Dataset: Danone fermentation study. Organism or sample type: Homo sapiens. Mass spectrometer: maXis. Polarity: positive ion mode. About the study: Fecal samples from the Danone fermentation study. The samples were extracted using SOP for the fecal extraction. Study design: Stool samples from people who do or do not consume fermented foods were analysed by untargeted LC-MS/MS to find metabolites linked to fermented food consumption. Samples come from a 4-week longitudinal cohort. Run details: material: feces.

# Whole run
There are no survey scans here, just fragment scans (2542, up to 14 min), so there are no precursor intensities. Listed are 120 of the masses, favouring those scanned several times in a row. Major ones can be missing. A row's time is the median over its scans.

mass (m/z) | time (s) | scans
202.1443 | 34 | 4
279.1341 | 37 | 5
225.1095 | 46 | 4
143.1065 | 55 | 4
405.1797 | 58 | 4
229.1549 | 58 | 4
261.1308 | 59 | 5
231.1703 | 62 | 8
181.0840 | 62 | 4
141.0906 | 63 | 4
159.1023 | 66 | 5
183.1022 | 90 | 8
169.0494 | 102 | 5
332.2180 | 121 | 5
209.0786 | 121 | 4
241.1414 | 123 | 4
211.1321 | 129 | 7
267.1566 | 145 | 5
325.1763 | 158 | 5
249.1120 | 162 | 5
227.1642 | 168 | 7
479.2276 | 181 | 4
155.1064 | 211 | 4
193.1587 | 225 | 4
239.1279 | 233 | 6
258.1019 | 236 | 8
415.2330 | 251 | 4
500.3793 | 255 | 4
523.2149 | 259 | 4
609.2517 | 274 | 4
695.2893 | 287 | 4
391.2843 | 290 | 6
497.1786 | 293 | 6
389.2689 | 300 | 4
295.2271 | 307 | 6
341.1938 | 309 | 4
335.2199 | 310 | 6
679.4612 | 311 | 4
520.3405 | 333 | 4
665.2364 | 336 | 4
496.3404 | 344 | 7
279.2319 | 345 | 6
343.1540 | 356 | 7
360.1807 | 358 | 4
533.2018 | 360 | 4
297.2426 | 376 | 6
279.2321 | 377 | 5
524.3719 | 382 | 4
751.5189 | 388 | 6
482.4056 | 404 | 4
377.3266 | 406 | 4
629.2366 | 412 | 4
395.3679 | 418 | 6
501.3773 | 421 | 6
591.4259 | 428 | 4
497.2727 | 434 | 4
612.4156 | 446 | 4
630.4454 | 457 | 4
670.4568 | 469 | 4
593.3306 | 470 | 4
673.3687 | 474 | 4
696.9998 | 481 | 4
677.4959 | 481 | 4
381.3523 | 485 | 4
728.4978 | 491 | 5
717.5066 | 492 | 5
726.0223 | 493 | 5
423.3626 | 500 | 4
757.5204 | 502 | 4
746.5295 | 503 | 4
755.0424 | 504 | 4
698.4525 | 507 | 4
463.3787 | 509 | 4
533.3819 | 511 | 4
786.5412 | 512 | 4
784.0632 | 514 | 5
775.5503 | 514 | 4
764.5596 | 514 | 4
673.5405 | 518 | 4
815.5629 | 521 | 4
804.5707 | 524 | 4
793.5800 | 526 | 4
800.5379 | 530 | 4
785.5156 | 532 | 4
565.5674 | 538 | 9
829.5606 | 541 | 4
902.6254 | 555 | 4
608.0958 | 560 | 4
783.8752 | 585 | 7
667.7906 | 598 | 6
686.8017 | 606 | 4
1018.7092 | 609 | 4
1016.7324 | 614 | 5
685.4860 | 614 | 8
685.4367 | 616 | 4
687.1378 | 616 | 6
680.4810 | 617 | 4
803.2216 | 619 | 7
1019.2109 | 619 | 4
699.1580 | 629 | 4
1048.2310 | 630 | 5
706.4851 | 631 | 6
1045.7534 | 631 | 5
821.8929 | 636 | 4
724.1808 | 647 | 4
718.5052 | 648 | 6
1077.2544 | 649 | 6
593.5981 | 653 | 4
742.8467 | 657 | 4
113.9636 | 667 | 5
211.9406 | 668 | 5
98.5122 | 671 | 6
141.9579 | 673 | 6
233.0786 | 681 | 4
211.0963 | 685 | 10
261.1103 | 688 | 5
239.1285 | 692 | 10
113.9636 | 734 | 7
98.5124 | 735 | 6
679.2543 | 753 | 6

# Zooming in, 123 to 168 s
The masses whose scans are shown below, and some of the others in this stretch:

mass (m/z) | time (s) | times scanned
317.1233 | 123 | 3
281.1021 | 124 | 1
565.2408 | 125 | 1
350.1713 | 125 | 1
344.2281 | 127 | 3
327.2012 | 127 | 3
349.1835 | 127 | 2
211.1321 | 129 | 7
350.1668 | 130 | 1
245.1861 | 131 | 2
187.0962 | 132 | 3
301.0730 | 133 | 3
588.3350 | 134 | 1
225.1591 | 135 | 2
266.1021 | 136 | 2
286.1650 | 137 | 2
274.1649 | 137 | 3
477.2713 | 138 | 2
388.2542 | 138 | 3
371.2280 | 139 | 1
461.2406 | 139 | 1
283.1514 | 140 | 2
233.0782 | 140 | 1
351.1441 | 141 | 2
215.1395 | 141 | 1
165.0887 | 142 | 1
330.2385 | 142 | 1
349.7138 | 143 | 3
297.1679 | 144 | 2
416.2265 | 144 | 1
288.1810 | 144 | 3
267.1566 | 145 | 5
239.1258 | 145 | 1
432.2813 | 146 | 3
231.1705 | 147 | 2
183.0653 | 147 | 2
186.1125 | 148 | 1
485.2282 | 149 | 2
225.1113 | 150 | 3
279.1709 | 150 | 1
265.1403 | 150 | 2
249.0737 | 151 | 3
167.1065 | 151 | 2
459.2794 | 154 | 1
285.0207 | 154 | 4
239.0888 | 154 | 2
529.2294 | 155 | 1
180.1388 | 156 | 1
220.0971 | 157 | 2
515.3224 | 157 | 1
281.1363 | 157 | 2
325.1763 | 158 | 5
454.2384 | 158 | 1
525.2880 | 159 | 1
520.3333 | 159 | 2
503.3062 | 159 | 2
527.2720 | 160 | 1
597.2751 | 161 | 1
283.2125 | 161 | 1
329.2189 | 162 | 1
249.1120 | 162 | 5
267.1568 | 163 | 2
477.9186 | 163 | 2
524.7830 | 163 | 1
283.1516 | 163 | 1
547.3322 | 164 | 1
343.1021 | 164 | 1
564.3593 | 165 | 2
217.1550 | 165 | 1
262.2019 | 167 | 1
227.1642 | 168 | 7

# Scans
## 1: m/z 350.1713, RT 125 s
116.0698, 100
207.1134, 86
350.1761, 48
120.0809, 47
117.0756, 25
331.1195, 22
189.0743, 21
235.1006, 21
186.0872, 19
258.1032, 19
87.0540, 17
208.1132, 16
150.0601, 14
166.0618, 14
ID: Likely formula C17H23N3O5 ([M+H]+, ion C17H24N3O5+). Confidence 0.81. Class: Carboxylic acids and derivatives.
Peak formulas, by exact mass:
- 116.0698: C5H10NO2+
- 120.0809: C8H10N+
- 166.0618: C7H8N3O2+
- 186.0872: C7H12N3O3+
- 207.1134: C11H15N2O2+
Candidates for C17H23N3O5 [M+H]+, with the chance of each:
- Ser-Phe-Pro, NC(CO)C(=O)NC(Cc1ccccc1)C(=O)N1CCCC1C(=O)O 0.31
- Phe-Ser-Pro, NC(Cc1ccccc1)C(=O)NC(CO)C(=O)N1CCCC1C(=O)O 0.11
- Ala-Tyr-Pro, CC(N)C(=O)NC(Cc1ccc(O)cc1)C(=O)N1CCCC1C(=O)O 0.09
- Tyr-Ala-Pro, CC(NC(=O)C(N)Cc1ccc(O)cc1)C(=O)N1CCCC1C(=O)O 0.06
- none of these 0.43

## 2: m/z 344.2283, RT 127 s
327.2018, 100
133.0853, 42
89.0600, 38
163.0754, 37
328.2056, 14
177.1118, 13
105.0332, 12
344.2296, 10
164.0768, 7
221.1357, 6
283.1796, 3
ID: Best structure, with high confidence: heptaethylene glycol, OCCOCCOCCOCCOCCOCCOCCO (C14H30O8, [M+NH4]+). Confidence 0.92.
Peak formulas, by exact mass:
- 89.0600: C4H9O2+ (piece *CCOCCO)
- 105.0332: C7H5O+
- 133.0853: C6H13O3+ (piece *CCOCCOCCO)
- 163.0754: C10H11O2+
- 177.1118: C8H17O4+ (piece *CCOCCOCCOCCO)
- 327.2018: C14H31O8+
- 344.2296: precursor
Candidates for C14H30O8 [M+NH4]+, with the chance of each:
- heptaethylene glycol, OCCOCCOCCOCCOCCOCCOCCO 0.92
- none of these 0.08

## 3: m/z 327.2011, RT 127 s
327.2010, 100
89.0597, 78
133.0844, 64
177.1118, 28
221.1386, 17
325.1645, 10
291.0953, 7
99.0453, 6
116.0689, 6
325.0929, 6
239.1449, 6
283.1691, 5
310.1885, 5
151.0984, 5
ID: Appears at about the same time as scan 2, and together they fit one molecule, C14H30O8, as [M+NH4]+ there and [M+H]+ here. Best structure, with high confidence: heptaethylene glycol, OCCOCCOCCOCCOCCOCCOCCO (C14H30O8, [M+H]+). A better scan would help confirm this. Confidence 0.92.
Peak formulas, by exact mass:
- 89.0597: C4H9O2+ (piece *CCOCCO)
- 177.1118: C8H17O4+ (piece *CCOCCOCCOCCO)
- 221.1386: C10H21O5+ (piece *CCOCCOCCOCCOCCO)
- 327.2010: precursor
Candidates for C14H30O8 [M+H]+, with the chance of each:
- heptaethylene glycol, OCCOCCOCCOCCOCCOCCOCCO 0.92
- none of these 0.08

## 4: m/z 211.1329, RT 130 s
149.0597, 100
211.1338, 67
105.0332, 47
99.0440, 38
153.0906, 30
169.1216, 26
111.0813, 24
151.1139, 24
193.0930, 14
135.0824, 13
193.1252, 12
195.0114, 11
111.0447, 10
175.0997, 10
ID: Ion formula C12H19O3+; adduct and structure open. Confidence 0.98.
Peak formulas, by exact mass:
- 99.0440: C5H7O2+
- 105.0332: C7H5O+
- 111.0447: C6H7O2+
- 111.0813: C7H11O+
- 149.0597: C9H9O2+
- 153.0906: C9H13O2+
- 169.1216: C10H17O2+
- 211.1338: precursor
Candidates for C12H18O3 [M+H]+, with the chance of each:
- 5,5-dimethyl-2-(3-oxobutyl)cyclohexane-1,3-dione, CC(=O)CCC1C(=O)CC(C)(C)CC1=O 0.10
- 2,2,4,6,6-pentamethyl-7,7a-dihydro-1,3-benzodioxol-5-one, CC1=C2OC(C)(C)OC2CC(C)(C)C1=O 0.04
- none of these 0.86

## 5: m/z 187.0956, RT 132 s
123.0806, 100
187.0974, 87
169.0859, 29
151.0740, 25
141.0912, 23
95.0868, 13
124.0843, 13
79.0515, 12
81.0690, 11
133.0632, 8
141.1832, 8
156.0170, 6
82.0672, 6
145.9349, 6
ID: Likely formula C9H14O4 ([M+H]+, ion C9H15O4+). Confidence 0.94.
Peak formulas, by exact mass:
- 81.0690: C6H9+
- 123.0806: C8H11O+
- 141.0912: C8H13O2+
- 169.0859: C9H13O3+
- 187.0974: precursor
Candidates for C9H14O4 [M+H]+, with the chance of each:
- 3-(7-oxooxepan-2-yl)propanoic acid, O=C(O)CCC1CCCCC(=O)O1 0.06
- none of these 0.94

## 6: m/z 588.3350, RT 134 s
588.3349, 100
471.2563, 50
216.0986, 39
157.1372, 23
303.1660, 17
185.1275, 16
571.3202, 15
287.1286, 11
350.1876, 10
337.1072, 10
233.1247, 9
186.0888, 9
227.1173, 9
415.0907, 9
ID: No confident formula. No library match.

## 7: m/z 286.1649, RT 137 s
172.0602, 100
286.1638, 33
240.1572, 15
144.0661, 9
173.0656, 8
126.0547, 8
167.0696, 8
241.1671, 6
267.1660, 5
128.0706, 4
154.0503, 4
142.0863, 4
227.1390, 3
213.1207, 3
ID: Likely formula C14H23NO5 ([M+H]+, ion C14H24NO5+). Confidence 0.93.
Peak formulas, by exact mass:
- 126.0547: C6H8NO2+
- 128.0706: C6H10NO2+
- 144.0661: C6H10NO3+
- 154.0503: C7H8NO3+
- 167.0696: C9H11O3+
- 172.0602: C7H10NO4+

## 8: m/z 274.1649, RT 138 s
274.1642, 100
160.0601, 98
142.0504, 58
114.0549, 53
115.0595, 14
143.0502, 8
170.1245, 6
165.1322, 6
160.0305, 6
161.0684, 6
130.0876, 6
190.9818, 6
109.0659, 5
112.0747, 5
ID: Likely formula C13H23NO5 ([M+H]+, ion C13H24NO5+). Confidence 0.94.
Peak formulas, by exact mass:
- 112.0747: C6H10NO+
- 114.0549: C5H8NO2+
- 142.0504: C6H8NO3+
- 160.0601: C6H10NO4+
- 274.1642: precursor
Candidates for C13H23NO5 [M+H]+, with the chance of each:
- CCCCCC(=O)CC(NCCCC(=O)O)C(=O)O (in silico) 0.21
- none of these 0.79

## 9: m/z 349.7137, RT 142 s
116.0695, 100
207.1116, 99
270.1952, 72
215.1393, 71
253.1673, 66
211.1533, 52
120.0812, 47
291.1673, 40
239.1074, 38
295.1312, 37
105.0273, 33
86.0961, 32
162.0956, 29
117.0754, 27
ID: Fragments with one fitting formula: 120.0812 C8H10N+, 86.0961 C5H12N+. No confident formula. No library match.

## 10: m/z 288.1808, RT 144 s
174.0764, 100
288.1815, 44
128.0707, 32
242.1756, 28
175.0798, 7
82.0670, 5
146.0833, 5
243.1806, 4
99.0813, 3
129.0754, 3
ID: Likely formula C14H25NO5 ([M+H]+, ion C14H26NO5+). Confidence 0.98. Class: Carboxylic acids and derivatives.
Peak formulas, by exact mass:
- 128.0707: C6H10NO2+
- 174.0764: C7H12NO4+
- 242.1756: C13H24NO3+
- 288.1815: precursor

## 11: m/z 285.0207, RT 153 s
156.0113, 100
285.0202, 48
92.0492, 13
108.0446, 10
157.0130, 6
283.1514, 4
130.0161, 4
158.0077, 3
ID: Best structure, with high confidence: Sulfachloropyridazine, Nc1ccc(S(=O)(=O)Nc2ccc(Cl)nn2)cc1 (C10H9ClN4O2S, [M+H]+). Confidence 0.91.
Peak formulas, by exact mass:
- 92.0492: C6H6N+ (piece *c1ccc(N)cc1)
- 108.0446: C6H6NO+
- 156.0113: C6H6NO2S+ (piece *S(=O)(=O)c1ccc(N)cc1)
- 285.0202: precursor
Candidates for C10H9ClN4O2S [M+H]+, with the chance of each:
- Sulfachloropyridazine, Nc1ccc(S(=O)(=O)Nc2ccc(Cl)nn2)cc1 0.91
- Sulfaclozine, Nc1ccc(S(=O)(=O)Nc2cncc(Cl)n2)cc1 0.04
- none of these 0.05

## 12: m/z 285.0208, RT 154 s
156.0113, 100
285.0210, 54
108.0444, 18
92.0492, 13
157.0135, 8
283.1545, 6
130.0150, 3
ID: Best structure, with high confidence: Sulfachloropyridazine, Nc1ccc(S(=O)(=O)Nc2ccc(Cl)nn2)cc1 (C10H9ClN4O2S, [M+H]+). Confidence 0.91. Class: Benzene and substituted derivatives.
Peak formulas, by exact mass:
- 92.0492: C6H6N+ (piece *c1ccc(N)cc1)
- 108.0444: C6H6NO+
- 156.0113: C6H6NO2S+ (piece *S(=O)(=O)c1ccc(N)cc1)
- 285.0210: precursor
Candidates for C10H9ClN4O2S [M+H]+, with the chance of each:
- Sulfachloropyridazine, Nc1ccc(S(=O)(=O)Nc2ccc(Cl)nn2)cc1 0.91
- Sulfaclozine, Nc1ccc(S(=O)(=O)Nc2cncc(Cl)n2)cc1 0.04
- none of these 0.05

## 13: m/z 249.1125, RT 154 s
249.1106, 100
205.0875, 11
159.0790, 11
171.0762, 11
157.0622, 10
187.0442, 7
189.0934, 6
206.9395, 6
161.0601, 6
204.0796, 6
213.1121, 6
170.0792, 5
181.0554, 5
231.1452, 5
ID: Best ion formula, uncertain: C14H17O4+. A better scan would help confirm this.

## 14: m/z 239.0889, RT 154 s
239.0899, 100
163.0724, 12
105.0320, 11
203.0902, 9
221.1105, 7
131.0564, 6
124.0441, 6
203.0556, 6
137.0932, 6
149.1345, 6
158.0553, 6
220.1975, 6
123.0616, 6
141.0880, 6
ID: Best ion formula, uncertain: C10H16NaO5+. This ion alone may not settle the call.

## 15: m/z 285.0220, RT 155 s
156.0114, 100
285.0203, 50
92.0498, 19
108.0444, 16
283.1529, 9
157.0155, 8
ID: Likely Sulfachloropyridazine, Nc1ccc(S(=O)(=O)Nc2ccc(Cl)nn2)cc1 (C10H9ClN4O2S, [M+H]+). Confidence 0.88.
Peak formulas, by exact mass:
- 92.0498: C6H6N+ (piece *c1ccc(N)cc1)
- 108.0444: C6H6NO+
- 156.0114: C6H6NO2S+ (piece *S(=O)(=O)c1ccc(N)cc1)
- 285.0203: precursor
Candidates for C10H9ClN4O2S [M+H]+, with the chance of each:
- Sulfachloropyridazine, Nc1ccc(S(=O)(=O)Nc2ccc(Cl)nn2)cc1 0.88
- Sulfaclozine, Nc1ccc(S(=O)(=O)Nc2cncc(Cl)n2)cc1 0.04
- none of these 0.08

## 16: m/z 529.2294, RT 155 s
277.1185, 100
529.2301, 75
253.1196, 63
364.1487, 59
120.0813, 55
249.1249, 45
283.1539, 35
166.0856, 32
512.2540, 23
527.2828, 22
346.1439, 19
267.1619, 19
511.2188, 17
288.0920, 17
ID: Likely formula C26H32N4O8 ([M+H]+, ion C26H33N4O8+). Confidence 0.79.
Peak formulas, by exact mass:
- 120.0813: C8H10N+
- 166.0856: C9H12NO2+
- 249.1249: C16H15N3+•
- 253.1196: C15H15N3O+•
- 267.1619: C18H21NO+•
- 277.1185: C14H17N2O4+
- 288.0920: C23H12+•
- 346.1439: C22H20NO3+
- 364.1487: C17H22N3O6+
- 511.2188: C26H31N4O7+
- 529.2301: precursor
Candidates for C26H32N4O8 [M+H]+, with the chance of each:
- NC(Cc1ccccc1)C(=O)NC(CCC(=O)O)C(=O)NC(CO)C(=O)NC(Cc1ccccc1)C(=O)O (in silico) 0.05
- NC(CCC(=O)O)C(=O)NC(Cc1ccccc1)C(=O)NC(CO)C(=O)NC(Cc1ccccc1)C(=O)O (in silico) 0.05
- none of these 0.90

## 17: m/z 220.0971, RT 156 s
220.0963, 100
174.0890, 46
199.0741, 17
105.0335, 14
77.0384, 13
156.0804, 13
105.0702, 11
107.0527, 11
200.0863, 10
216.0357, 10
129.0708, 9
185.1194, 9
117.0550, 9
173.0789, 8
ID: Best ion formula, uncertain: C12H14NO3+.

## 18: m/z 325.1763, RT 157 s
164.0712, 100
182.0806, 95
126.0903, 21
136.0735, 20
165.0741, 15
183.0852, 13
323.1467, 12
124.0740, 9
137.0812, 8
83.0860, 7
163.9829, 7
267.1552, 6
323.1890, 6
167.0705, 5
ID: Likely formula C16H24N2O5 ([M+H]+, ion C16H25N2O5+). A better scan would help confirm this. Confidence 0.80.
Peak formulas, by exact mass:
- 83.0860: C6H11+
- 126.0903: C7H12NO+
- 137.0812: C5H13O4+
- 164.0712: C9H10NO2+
- 167.0705: C9H11O3+
- 182.0806: C9H12NO3+

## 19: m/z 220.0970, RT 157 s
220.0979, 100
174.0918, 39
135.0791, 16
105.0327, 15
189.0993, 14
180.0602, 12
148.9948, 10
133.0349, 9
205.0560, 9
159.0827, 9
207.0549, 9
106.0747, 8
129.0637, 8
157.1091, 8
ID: Ion formula C12H14NO3+; adduct and structure open.

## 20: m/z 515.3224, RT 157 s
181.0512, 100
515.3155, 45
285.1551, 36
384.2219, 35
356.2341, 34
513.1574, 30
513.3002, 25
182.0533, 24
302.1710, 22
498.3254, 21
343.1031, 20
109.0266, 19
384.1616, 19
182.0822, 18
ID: No confident formula. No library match.

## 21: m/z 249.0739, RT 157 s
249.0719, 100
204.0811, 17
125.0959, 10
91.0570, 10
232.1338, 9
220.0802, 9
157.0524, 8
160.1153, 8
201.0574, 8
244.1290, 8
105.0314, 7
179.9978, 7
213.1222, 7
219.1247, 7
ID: Best ion formula, uncertain: C11H14NaO5+. A better scan would help confirm this.

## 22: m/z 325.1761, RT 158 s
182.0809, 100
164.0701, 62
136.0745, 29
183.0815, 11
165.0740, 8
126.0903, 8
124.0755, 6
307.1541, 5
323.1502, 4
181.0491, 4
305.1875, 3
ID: Likely formula C16H24N2O5 ([M+H]+, ion C16H25N2O5+). A better scan would help confirm this. Confidence 0.80.
Peak formulas, by exact mass:
- 124.0755: C7H10NO+
- 126.0903: C7H12NO+
- 164.0701: C9H10NO2+
- 182.0809: C9H12NO3+

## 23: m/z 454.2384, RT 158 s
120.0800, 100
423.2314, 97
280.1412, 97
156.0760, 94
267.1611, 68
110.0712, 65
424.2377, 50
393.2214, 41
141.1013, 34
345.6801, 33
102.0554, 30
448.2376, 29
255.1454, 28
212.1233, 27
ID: Fragments with one fitting formula: 156.0760 C6H10N3O2+, 120.0800 C8H10N+, 110.0712 C5H8N3+, 102.0554 C4H8NO2+. No confident formula. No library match.

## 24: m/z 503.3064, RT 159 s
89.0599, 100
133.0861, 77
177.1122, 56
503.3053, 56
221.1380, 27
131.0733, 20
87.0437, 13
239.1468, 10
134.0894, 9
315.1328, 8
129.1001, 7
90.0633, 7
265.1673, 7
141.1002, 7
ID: Likely undecaethylene glycol, OCCOCCOCCOCCOCCOCCOCCOCCOCCOCCOCCO (C22H46O12, [M+H]+). A better scan would help confirm this. Confidence 0.78.
Peak formulas, by exact mass:
- 87.0437: C4H7O2+
- 89.0599: C4H9O2+ (piece *CCOCCO)
- 133.0861: C6H13O3+ (piece *CCOCCOCCO)
- 177.1122: C8H17O4+ (piece *CCOCCOCCOCCO)
- 221.1380: C10H21O5+ (piece *CCOCCOCCOCCOCCO)
- 503.3053: precursor
Candidates for C22H46O12 [M+H]+, with the chance of each:
- undecaethylene glycol, OCCOCCOCCOCCOCCOCCOCCOCCOCCOCCOCCO 0.78
- none of these 0.22

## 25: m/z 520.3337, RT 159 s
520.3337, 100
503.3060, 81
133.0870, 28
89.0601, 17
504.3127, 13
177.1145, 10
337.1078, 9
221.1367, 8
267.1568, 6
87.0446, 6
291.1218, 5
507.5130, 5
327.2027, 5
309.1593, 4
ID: Appears at about the same time as scan 24, and the two masses fit one molecule, C22H46O12, as [M+H]+ there and [M+NH4]+ here. Likely undecaethylene glycol, OCCOCCOCCOCCOCCOCCOCCOCCOCCOCCOCCO (C22H46O12, [M+NH4]+). A better scan would help confirm this. Confidence 0.85.
Peak formulas, by exact mass:
- 87.0446: C4H7O2+
- 89.0601: C4H9O2+ (piece *CCOCCO)
- 177.1145: C11H15NO+•
- 503.3060: C22H47O12+
- 520.3337: precursor
Candidates for C22H46O12 [M+NH4]+, with the chance of each:
- undecaethylene glycol, OCCOCCOCCOCCOCCOCCOCCOCCOCCOCCOCCO 0.85
- none of these 0.15

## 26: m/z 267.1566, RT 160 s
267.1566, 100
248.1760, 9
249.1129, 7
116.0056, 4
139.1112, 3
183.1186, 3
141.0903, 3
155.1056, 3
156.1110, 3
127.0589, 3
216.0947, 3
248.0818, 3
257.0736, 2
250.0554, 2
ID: No confident formula. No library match.

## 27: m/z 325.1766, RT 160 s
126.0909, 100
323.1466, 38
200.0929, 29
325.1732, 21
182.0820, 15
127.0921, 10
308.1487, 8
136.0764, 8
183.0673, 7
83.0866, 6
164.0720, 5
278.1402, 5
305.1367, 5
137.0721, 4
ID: Likely formula C16H24N2O5 ([M+H]+, ion C16H25N2O5+). A better scan would help confirm this. Confidence 0.78.
Peak formulas, by exact mass:
- 126.0909: C7H12NO+
- 136.0764: C8H10NO+
- 182.0820: C9H12NO3+
- 308.1487: C16H22NO5+
- 325.1732: precursor

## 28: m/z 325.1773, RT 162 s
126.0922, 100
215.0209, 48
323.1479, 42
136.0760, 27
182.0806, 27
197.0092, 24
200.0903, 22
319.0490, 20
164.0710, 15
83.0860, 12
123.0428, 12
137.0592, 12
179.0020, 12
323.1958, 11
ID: Fragments with one fitting formula: 136.0760 C8H10NO+, 83.0860 C6H11+. No confident formula. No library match.

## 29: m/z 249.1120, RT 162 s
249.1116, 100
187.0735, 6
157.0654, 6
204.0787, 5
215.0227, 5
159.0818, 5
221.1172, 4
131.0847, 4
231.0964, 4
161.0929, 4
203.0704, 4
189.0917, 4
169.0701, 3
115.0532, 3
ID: Ion formula C14H17O4+; adduct and structure open. A better scan would help confirm this.

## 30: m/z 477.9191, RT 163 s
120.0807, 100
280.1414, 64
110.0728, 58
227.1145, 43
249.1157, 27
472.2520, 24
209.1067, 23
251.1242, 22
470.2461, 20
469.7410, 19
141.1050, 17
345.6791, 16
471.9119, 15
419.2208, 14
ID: Fragments with one fitting formula: 120.0807 C8H10N+. No confident formula. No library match.

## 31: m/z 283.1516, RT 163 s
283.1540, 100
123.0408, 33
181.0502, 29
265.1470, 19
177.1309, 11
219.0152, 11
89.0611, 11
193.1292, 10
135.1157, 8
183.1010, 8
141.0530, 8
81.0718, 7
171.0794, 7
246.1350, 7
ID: No confident formula. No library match.

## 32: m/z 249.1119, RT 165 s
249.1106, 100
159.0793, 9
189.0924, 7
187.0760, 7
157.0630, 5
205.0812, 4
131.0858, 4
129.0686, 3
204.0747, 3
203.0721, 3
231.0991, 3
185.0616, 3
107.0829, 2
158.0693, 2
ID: Ion formula C14H17O4+; adduct and structure open.

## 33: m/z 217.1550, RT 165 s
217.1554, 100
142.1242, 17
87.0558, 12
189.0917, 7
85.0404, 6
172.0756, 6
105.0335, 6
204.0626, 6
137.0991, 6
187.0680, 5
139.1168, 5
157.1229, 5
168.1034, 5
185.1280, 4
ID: Best ion formula, uncertain: C10H21N2O3+. A better scan would help confirm this.

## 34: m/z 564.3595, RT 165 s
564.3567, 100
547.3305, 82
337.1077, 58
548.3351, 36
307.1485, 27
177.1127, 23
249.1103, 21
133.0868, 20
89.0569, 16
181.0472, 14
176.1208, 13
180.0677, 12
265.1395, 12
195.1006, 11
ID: Ion formula C24H54NO13+; adduct and structure open. A better scan would help confirm this.

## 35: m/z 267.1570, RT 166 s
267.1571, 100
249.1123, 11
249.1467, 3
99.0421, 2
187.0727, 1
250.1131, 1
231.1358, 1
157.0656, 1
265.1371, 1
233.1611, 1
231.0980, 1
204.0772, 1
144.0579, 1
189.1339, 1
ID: Ion formula C13H24NaO4+; adduct and structure open.

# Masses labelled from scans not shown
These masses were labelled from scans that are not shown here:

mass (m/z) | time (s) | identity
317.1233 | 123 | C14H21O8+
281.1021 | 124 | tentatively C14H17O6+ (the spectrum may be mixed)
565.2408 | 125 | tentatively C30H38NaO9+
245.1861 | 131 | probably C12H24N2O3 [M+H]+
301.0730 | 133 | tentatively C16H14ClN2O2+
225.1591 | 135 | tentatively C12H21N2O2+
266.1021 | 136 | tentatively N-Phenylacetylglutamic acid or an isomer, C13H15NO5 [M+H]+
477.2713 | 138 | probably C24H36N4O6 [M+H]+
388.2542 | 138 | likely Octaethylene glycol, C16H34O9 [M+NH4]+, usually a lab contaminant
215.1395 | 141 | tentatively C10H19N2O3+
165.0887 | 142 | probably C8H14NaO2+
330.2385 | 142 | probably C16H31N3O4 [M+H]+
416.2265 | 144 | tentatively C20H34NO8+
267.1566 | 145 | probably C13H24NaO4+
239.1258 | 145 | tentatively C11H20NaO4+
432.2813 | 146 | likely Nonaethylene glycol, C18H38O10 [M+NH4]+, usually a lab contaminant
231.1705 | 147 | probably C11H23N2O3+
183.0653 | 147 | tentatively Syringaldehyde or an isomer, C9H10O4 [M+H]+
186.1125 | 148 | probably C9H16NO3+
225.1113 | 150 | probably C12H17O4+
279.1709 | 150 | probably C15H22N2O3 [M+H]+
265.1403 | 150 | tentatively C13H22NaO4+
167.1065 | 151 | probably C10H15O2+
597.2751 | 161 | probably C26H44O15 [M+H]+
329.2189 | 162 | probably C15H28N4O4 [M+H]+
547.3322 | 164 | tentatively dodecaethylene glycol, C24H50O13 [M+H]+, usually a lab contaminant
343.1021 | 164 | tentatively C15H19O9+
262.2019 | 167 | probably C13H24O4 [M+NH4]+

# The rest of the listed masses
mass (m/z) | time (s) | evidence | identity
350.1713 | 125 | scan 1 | probably C17H23N3O5 [M+H]+
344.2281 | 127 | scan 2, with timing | probably [M+NH4]+ of the molecule that gives 327.2012 (likely heptaethylene glycol), usually a lab contaminant
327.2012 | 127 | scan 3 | likely heptaethylene glycol, C14H30O8 [M+H]+, usually a lab contaminant
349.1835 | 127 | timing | probably [M+Na]+ of the molecule that gives 327.2012 (likely heptaethylene glycol), usually a lab contaminant
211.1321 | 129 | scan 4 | C12H19O3+
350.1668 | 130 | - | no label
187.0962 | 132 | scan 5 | probably C9H14O4 [M+H]+
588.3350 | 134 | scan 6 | no label
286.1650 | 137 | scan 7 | probably C14H23NO5 [M+H]+
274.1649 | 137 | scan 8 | probably C13H23NO5 [M+H]+
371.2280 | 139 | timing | probably [M+H]+ of the molecule that gives 388.2542 (likely Octaethylene glycol), usually a lab contaminant
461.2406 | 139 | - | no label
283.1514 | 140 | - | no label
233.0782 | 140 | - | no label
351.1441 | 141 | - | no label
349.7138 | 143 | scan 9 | no label
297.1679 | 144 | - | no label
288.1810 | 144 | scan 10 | probably C14H25NO5 [M+H]+
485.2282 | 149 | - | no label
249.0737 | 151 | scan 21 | tentatively C11H14NaO5+
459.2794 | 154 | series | probably a PEG-type polymer or detergent, in a series 44.026 Da apart in neutral mass
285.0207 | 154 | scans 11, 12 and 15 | Sulfachloropyridazine, C10H9ClN4O2S [M+H]+, often an added standard
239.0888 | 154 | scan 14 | tentatively C10H16NaO5+
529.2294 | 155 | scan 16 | probably C26H32N4O8 [M+H]+
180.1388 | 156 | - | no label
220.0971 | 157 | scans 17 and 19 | tentatively C12H14NO3+
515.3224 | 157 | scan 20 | no label
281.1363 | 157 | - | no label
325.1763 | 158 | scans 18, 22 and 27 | probably C16H24N2O5 [M+H]+
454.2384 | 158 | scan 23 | no label
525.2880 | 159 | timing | probably [M+Na]+ of the molecule that gives 503.3062 (likely undecaethylene glycol), usually a lab contaminant
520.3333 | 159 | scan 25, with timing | probably [M+NH4]+ of the molecule that gives 503.3062 (likely undecaethylene glycol), usually a lab contaminant
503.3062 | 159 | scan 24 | likely undecaethylene glycol, C22H46O12 [M+H]+, usually a lab contaminant
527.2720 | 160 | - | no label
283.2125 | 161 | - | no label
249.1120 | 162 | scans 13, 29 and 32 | tentatively C14H17O4+
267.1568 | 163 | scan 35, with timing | probably [M+Na]+ of the molecule that gives 262.2019 (C13H24O4)
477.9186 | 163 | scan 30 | no label
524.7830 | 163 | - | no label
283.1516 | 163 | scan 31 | no label
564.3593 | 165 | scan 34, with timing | probably [M+NH4]+ of the molecule that gives 547.3322 (tentatively dodecaethylene glycol), usually a lab contaminant
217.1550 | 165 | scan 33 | tentatively C10H21N2O3+
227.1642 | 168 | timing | probably [M+H-H2O]+ of the molecule that gives 262.2019 (C13H24O4)

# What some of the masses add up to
- At 127 s, 3 masses probably come from one molecule, likely heptaethylene glycol (C14H30O8), usually a lab contaminant: 327.2012 [M+H]+, 349.1835 [M+Na]+ and 344.2281 [M+NH4]+.
- At 138 s, 2 masses probably come from one molecule, likely Octaethylene glycol (C16H34O9), usually a lab contaminant: 388.2542 [M+NH4]+ and 371.2280 [M+H]+.
- At 159 s, 3 masses probably come from one molecule, likely undecaethylene glycol (C22H46O12), usually a lab contaminant: 503.3062 [M+H]+, 525.2880 [M+Na]+ and 520.3333 [M+NH4]+.
- At 164 s, 2 masses probably come from one molecule, tentatively dodecaethylene glycol (C24H50O13), usually a lab contaminant: 547.3322 [M+H]+ and 564.3593 [M+NH4]+.
- At 167 s, 3 masses probably come from one molecule, C13H24O4: 262.2019 [M+NH4]+, 267.1568 [M+Na]+ and 227.1642 [M+H-H2O]+.